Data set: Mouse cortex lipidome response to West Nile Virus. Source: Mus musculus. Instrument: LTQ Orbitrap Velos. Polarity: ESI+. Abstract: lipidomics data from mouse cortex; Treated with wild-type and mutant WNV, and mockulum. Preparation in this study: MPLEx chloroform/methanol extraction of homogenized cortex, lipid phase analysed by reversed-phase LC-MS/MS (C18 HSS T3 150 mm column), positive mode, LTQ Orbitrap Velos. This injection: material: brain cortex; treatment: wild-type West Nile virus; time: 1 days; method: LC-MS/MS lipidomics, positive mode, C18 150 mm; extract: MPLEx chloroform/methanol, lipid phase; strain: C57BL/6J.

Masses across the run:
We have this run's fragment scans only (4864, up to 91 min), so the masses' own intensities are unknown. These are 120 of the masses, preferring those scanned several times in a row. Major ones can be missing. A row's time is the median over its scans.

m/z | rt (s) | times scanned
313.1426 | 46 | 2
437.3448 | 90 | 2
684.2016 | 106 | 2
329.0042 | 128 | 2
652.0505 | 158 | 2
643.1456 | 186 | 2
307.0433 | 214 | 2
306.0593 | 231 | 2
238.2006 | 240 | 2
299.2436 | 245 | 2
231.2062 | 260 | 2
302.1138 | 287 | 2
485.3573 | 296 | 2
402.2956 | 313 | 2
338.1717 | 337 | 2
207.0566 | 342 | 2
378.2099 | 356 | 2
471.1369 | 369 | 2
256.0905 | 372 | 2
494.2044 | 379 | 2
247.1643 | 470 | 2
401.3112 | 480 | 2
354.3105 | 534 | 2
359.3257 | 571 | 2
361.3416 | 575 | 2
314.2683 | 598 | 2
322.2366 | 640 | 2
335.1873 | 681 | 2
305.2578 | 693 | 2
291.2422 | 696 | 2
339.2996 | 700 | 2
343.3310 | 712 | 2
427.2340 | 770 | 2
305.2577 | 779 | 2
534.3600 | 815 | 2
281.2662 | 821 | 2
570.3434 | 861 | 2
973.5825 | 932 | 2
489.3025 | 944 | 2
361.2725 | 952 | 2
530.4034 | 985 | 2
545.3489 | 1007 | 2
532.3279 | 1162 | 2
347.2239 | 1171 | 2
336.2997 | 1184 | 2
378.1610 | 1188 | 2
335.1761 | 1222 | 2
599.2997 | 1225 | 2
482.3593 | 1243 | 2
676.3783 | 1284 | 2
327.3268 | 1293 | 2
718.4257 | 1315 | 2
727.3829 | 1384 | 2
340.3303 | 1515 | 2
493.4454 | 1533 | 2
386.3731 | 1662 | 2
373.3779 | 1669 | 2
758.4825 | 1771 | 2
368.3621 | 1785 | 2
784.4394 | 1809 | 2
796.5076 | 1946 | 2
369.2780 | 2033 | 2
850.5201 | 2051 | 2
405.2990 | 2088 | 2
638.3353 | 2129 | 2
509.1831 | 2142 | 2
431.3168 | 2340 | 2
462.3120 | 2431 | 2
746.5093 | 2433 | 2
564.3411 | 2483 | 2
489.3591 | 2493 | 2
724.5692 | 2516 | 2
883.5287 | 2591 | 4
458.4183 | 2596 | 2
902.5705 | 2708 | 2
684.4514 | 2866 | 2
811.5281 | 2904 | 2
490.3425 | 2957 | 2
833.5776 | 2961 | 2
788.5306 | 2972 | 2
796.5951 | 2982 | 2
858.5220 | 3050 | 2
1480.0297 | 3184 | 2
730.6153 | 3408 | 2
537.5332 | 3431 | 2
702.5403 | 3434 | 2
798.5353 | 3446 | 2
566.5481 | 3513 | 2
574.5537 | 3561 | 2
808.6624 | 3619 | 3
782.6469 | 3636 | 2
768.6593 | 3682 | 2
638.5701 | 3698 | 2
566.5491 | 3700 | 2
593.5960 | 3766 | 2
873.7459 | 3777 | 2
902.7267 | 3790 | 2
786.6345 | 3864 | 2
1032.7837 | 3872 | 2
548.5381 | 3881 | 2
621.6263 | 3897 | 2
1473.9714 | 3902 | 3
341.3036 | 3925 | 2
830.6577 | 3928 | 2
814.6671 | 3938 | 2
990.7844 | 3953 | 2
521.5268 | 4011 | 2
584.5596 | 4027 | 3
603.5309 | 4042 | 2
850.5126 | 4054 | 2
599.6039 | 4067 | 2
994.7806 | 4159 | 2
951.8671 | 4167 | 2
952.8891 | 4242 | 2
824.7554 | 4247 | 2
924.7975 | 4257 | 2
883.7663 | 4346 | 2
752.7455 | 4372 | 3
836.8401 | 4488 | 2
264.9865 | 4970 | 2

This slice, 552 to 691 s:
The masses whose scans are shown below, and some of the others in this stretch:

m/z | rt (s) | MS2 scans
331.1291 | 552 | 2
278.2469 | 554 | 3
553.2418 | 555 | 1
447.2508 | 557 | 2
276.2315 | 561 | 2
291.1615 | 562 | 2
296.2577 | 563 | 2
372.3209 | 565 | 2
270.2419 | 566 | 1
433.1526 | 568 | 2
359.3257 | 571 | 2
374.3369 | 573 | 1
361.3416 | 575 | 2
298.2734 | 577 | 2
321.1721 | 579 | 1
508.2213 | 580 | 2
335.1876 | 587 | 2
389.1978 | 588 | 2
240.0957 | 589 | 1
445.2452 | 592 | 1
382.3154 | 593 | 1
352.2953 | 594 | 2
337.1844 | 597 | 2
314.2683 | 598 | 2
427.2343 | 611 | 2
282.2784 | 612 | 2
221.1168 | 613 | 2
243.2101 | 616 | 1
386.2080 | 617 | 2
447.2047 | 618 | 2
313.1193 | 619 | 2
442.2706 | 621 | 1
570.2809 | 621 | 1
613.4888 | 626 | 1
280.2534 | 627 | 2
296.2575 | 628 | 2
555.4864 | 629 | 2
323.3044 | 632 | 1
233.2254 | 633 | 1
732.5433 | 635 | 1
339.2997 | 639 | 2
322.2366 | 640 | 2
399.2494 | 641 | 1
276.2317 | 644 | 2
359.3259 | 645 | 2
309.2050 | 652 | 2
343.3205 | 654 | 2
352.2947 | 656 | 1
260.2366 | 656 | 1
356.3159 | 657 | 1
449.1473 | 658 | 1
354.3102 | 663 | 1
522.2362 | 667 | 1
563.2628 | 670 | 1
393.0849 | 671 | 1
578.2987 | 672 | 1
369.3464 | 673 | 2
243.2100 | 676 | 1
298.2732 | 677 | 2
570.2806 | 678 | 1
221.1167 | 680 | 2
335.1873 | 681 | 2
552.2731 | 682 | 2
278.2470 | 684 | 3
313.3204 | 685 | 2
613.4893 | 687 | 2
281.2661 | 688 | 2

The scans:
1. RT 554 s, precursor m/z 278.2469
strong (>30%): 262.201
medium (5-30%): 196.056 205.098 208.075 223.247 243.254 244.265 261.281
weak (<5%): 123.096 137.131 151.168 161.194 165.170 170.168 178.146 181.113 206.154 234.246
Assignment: Ion formula C18H32NO+; adduct and structure open. A better scan would help confirm this. Some main peaks are unassigned, so the spectrum may be mixed.

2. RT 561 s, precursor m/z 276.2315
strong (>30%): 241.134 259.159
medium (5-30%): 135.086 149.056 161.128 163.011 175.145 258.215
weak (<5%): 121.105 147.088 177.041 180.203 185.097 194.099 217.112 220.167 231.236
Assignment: Ion formula C18H30NO+; adduct and structure open. A better scan would help confirm this. Some main peaks are unassigned, so the spectrum may be mixed.

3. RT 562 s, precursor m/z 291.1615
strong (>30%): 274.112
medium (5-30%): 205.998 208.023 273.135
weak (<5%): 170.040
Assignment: Best ion formula, uncertain: C17H24ClN2+. A better scan would help confirm this. Some main peaks are unassigned, so the spectrum may be mixed.

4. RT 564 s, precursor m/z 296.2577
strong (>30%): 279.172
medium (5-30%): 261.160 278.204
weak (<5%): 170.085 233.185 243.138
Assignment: Ion formula C18H34NO2+; adduct and structure open. A better scan would help confirm this. Some main peaks are unassigned, so the spectrum may be mixed.

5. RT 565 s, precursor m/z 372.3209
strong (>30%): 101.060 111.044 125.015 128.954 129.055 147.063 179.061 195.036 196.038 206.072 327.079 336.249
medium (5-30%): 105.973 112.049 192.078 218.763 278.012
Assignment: Fragments with one fitting formula: 129.055 C6H9O3+, 111.044 C6H7O2+, 101.060 C5H9O2+. No confident formula. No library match.

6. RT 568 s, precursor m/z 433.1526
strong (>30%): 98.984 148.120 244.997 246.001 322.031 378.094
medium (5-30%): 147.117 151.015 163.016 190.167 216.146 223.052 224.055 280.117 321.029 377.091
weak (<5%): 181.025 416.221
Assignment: Precursor loses C4H8 to 377.091. Fragments with one fitting formula: 147.117 C11H15+. No confident formula. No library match.

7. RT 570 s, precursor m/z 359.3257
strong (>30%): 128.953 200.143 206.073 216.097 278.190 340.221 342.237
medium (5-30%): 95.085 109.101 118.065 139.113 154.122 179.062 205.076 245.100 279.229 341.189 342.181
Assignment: Ion formula C20H43N2O3+; adduct and structure open. A better scan would help confirm this. Some main peaks are unassigned, so the spectrum may be mixed.

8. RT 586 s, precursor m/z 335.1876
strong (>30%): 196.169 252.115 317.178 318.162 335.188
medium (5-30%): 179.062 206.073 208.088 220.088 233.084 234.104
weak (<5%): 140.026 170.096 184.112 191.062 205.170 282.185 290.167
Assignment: C19H28ClN2O+; most likely C19H27ClN2O as [M+H]+. No structure assigned.
Assigned peaks:
  140.026 C7H7ClN+
  170.096 C12H12N+
  179.062 C11H12Cl+
  184.112 C13H14N+
  191.062 C12H12Cl+
  196.169 C12H22NO+
  206.073 C12H13ClN+
  208.088 C12H15ClN+
  220.088 C13H15ClN+
  233.084 C13H14ClN2+
  234.104 C14H17ClN+
  252.115 C14H19ClNO+ (loss of C5H9N)
  290.167 C18H25ClN+ (loss of CH3NO)
  317.178 C19H26ClN2+ (loss of H2O)
  318.162 C19H25ClNO+ (loss of NH3)
  335.188 C19H28ClN2O+ (precursor)

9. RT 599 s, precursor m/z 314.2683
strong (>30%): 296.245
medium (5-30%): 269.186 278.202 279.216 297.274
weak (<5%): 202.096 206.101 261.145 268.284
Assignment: Best ion formula, uncertain: C18H36NO3+. Some main peaks are unassigned, so the spectrum may be mixed.

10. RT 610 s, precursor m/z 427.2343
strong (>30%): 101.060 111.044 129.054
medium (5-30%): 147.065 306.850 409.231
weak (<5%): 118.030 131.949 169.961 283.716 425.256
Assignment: Fragments with one fitting formula: 129.054 C6H9O3+, 111.044 C6H7O2+, 101.060 C5H9O2+. No confident formula. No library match.

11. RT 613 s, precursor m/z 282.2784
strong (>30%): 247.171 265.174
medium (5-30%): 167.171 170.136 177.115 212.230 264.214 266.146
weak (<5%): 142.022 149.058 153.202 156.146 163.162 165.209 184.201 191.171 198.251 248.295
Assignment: Best ion formula, uncertain: C18H36NO+. Some main peaks are unassigned, so the spectrum may be mixed.

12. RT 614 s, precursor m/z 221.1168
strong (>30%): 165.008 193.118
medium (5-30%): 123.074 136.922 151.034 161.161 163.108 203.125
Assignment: Ion formula C13H17O3+; adduct and structure open. A better scan would help confirm this. Some main peaks are unassigned, so the spectrum may be mixed.

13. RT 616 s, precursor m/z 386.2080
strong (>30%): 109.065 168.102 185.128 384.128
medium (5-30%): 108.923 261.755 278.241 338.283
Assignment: Fragments with one fitting formula: 168.102 C9H14NO2+, 109.065 C7H9O+. No confident formula. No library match.

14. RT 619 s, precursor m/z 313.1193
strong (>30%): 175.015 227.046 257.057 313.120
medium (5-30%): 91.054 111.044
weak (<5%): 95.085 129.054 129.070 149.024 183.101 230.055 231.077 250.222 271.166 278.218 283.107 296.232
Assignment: Precursor loses C4H8 to 257.057. Fragments with one fitting formula: 129.070 C10H9+, 129.054 C6H9O3+, 111.044 C6H7O2+, 95.085 C7H11+, 91.054 C7H7+. Formula candidates: C15H22O5P+ 0.48. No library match.

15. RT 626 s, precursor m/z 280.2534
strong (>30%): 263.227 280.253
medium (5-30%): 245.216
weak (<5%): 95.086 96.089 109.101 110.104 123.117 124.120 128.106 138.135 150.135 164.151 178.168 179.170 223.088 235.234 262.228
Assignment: Best ion formula, uncertain: C18H32NO+. What was isolated is the M+2 isotope of that ion.

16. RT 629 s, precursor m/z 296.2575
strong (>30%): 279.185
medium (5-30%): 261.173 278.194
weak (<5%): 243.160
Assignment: Best ion formula, uncertain: C18H34NO2+. This ion alone may not settle the call. Some main peaks are unassigned, so the spectrum may be mixed.

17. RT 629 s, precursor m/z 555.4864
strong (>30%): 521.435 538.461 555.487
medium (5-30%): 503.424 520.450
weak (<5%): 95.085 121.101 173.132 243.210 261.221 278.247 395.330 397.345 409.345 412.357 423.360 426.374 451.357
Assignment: Precursor loses NH3 to 538.461, H2O + NH3 to 520.450. Formula candidates: C36H63N2O2+ 0.86. Under C36H63N2O2+: fragments: 538.461 C36H60NO2+, 520.450 C36H58NO+, 426.374 C29H48NO+, 423.360 C30H47O+, 409.345 C29H45O+, 395.330 C28H43O+, 261.221 C18H29O+. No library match.

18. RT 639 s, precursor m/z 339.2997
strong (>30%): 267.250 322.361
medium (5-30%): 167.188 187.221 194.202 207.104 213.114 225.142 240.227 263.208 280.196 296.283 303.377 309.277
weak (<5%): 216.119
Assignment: Best ion formula, uncertain: C20H39N2O2+. A better scan would help confirm this. Some main peaks are unassigned, so the spectrum may be mixed.

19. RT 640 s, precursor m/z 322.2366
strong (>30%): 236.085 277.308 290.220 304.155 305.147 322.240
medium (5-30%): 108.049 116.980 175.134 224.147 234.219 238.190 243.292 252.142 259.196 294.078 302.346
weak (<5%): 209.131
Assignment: Best ion formula, uncertain: C19H32NO3+. Some main peaks are unassigned, so the spectrum may be mixed.

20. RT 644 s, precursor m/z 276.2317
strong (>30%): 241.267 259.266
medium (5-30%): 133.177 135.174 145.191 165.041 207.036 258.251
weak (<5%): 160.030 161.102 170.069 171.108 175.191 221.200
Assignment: Ion formula C18H30NO+; adduct and structure open. A better scan would help confirm this. Some main peaks are unassigned, so the spectrum may be mixed.

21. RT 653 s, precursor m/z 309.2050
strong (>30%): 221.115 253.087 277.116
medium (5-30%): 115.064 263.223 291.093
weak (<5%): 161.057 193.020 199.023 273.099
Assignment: Ion formula C18H29O4+; adduct and structure open. A better scan would help confirm this. Some main peaks are unassigned, so the spectrum may be mixed.

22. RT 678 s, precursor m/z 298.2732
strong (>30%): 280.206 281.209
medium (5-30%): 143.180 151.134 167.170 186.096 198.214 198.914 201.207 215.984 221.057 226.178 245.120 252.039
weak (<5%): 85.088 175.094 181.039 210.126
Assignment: Best ion formula, uncertain: C18H36NO2+. Some main peaks are unassigned, so the spectrum may be mixed.

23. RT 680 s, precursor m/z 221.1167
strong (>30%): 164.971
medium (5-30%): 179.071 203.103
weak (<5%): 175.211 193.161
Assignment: Ion formula C13H17O3+; adduct and structure open. A better scan would help confirm this. Some main peaks are unassigned, so the spectrum may be mixed.

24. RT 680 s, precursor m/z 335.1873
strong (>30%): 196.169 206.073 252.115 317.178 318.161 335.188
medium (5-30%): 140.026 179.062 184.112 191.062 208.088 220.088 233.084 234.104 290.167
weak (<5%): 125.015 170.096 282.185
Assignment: C19H28ClN2O+; most likely C19H27ClN2O as [M+H]+. No structure assigned.
Assigned peaks:
  140.026 C7H7ClN+
  170.096 C12H12N+
  179.062 C11H12Cl+
  184.112 C13H14N+
  191.062 C12H12Cl+
  196.169 C12H22NO+
  206.073 C12H13ClN+
  208.088 C12H15ClN+
  220.088 C13H15ClN+
  233.084 C13H14ClN2+
  234.104 C14H17ClN+
  252.115 C14H19ClNO+ (loss of C5H9N)
  290.167 C18H25ClN+ (loss of CH3NO)
  317.178 C19H26ClN2+ (loss of H2O)
  318.161 C19H25ClNO+ (loss of NH3)
  335.188 C19H28ClN2O+ (precursor)

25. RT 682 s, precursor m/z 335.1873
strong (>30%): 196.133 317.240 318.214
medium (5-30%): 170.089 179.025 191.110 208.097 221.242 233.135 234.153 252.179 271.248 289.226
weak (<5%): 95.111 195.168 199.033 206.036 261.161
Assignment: Ion formula C19H28ClN2O+; adduct and structure open. A better scan would help confirm this. Some main peaks are unassigned, so the spectrum may be mixed.

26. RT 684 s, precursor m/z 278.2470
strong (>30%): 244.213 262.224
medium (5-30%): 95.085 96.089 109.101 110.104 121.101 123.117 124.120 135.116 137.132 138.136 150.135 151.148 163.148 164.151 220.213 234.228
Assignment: Ion formula C18H32NO+; adduct and structure open. A better scan would help confirm this. Some main peaks are unassigned, so the spectrum may be mixed.

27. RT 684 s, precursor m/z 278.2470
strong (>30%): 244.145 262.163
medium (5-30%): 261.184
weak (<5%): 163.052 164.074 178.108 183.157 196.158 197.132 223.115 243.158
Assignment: Ion formula C18H32NO+; adduct and structure open. A better scan would help confirm this. Some main peaks are unassigned, so the spectrum may be mixed.

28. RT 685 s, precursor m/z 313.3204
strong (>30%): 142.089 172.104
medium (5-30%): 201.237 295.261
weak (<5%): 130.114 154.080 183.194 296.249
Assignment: Ion formula C19H41N2O+; adduct and structure open. A better scan would help confirm this.

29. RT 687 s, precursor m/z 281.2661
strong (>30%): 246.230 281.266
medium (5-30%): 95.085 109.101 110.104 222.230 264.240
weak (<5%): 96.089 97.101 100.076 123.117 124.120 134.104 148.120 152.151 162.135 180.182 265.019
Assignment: Ion formula C18H34NO+; adduct and structure open. What was isolated is the M+1 isotope of that ion.

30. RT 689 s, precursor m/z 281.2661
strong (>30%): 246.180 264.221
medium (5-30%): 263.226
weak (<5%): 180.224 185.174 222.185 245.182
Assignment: Best ion formula, uncertain: C18H34NO+. What was isolated is the M+1 isotope of that ion.

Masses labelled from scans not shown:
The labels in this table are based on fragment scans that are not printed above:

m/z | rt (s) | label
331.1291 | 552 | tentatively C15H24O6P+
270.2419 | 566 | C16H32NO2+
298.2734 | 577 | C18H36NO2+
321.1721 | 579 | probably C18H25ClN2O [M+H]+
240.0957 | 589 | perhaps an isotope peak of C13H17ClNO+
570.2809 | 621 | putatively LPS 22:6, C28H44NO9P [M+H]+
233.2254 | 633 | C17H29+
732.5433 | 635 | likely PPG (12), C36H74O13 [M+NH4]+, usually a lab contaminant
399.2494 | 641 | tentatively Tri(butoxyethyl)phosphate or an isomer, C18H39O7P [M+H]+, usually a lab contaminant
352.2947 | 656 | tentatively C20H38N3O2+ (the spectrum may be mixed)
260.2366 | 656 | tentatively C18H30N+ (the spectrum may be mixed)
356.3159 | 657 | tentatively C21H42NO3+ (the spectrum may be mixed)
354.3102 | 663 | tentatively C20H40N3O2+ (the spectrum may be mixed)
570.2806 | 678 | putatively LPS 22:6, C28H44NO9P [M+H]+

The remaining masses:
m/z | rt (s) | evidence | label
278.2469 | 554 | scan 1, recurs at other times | probably C18H32NO+ (the spectrum may be mixed) (perhaps background, or a peak's tail)
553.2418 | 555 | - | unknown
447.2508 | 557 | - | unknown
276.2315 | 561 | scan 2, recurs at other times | probably C18H30NO+ (the spectrum may be mixed) (perhaps background, or a peak's tail)
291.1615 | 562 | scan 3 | tentatively C17H24ClN2+ (the spectrum may be mixed)
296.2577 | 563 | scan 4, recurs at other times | probably C18H34NO2+ (the spectrum may be mixed) (perhaps background, or a peak's tail)
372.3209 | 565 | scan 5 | unknown
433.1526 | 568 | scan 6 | unknown
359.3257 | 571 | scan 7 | probably C20H43N2O3+ (the spectrum may be mixed)
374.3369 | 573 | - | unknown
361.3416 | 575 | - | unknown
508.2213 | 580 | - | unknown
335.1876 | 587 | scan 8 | probably C19H27ClN2O [M+H]+
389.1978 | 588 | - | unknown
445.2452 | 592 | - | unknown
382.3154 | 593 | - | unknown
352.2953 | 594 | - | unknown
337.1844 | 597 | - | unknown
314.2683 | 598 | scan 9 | tentatively C18H36NO3+ (the spectrum may be mixed)
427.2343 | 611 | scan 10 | unknown
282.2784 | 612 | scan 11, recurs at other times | tentatively C18H36NO+ (the spectrum may be mixed) (perhaps background, or a peak's tail)
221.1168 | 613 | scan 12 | probably C13H17O3+ (the spectrum may be mixed)
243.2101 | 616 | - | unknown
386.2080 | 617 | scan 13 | unknown
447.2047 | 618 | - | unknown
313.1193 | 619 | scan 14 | unknown
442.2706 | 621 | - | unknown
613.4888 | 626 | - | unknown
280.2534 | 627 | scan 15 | perhaps an isotope peak of C18H32NO+
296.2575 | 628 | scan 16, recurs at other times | tentatively C18H34NO2+ (the spectrum may be mixed) (perhaps background, or a peak's tail)
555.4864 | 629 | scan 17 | unknown
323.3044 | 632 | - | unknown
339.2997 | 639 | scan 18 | tentatively C20H39N2O2+ (the spectrum may be mixed)
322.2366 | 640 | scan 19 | tentatively C19H32NO3+ (the spectrum may be mixed)
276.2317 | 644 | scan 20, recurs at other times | probably C18H30NO+ (the spectrum may be mixed) (perhaps background, or a peak's tail)
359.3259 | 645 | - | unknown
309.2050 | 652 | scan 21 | probably C18H29O4+ (the spectrum may be mixed)
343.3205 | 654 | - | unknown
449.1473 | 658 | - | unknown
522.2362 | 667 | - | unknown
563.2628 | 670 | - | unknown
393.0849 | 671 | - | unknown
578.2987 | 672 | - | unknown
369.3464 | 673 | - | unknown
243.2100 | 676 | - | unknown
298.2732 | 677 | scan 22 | tentatively C18H36NO2+ (the spectrum may be mixed)
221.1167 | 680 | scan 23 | probably C13H17O3+ (the spectrum may be mixed)
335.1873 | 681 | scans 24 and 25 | probably C19H27ClN2O [M+H]+
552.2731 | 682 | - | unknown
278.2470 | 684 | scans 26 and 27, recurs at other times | probably C18H32NO+ (the spectrum may be mixed) (perhaps background, or a peak's tail)
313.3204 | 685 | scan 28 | probably C19H41N2O+
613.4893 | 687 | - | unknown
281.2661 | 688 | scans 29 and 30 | perhaps an isotope peak of C18H34NO+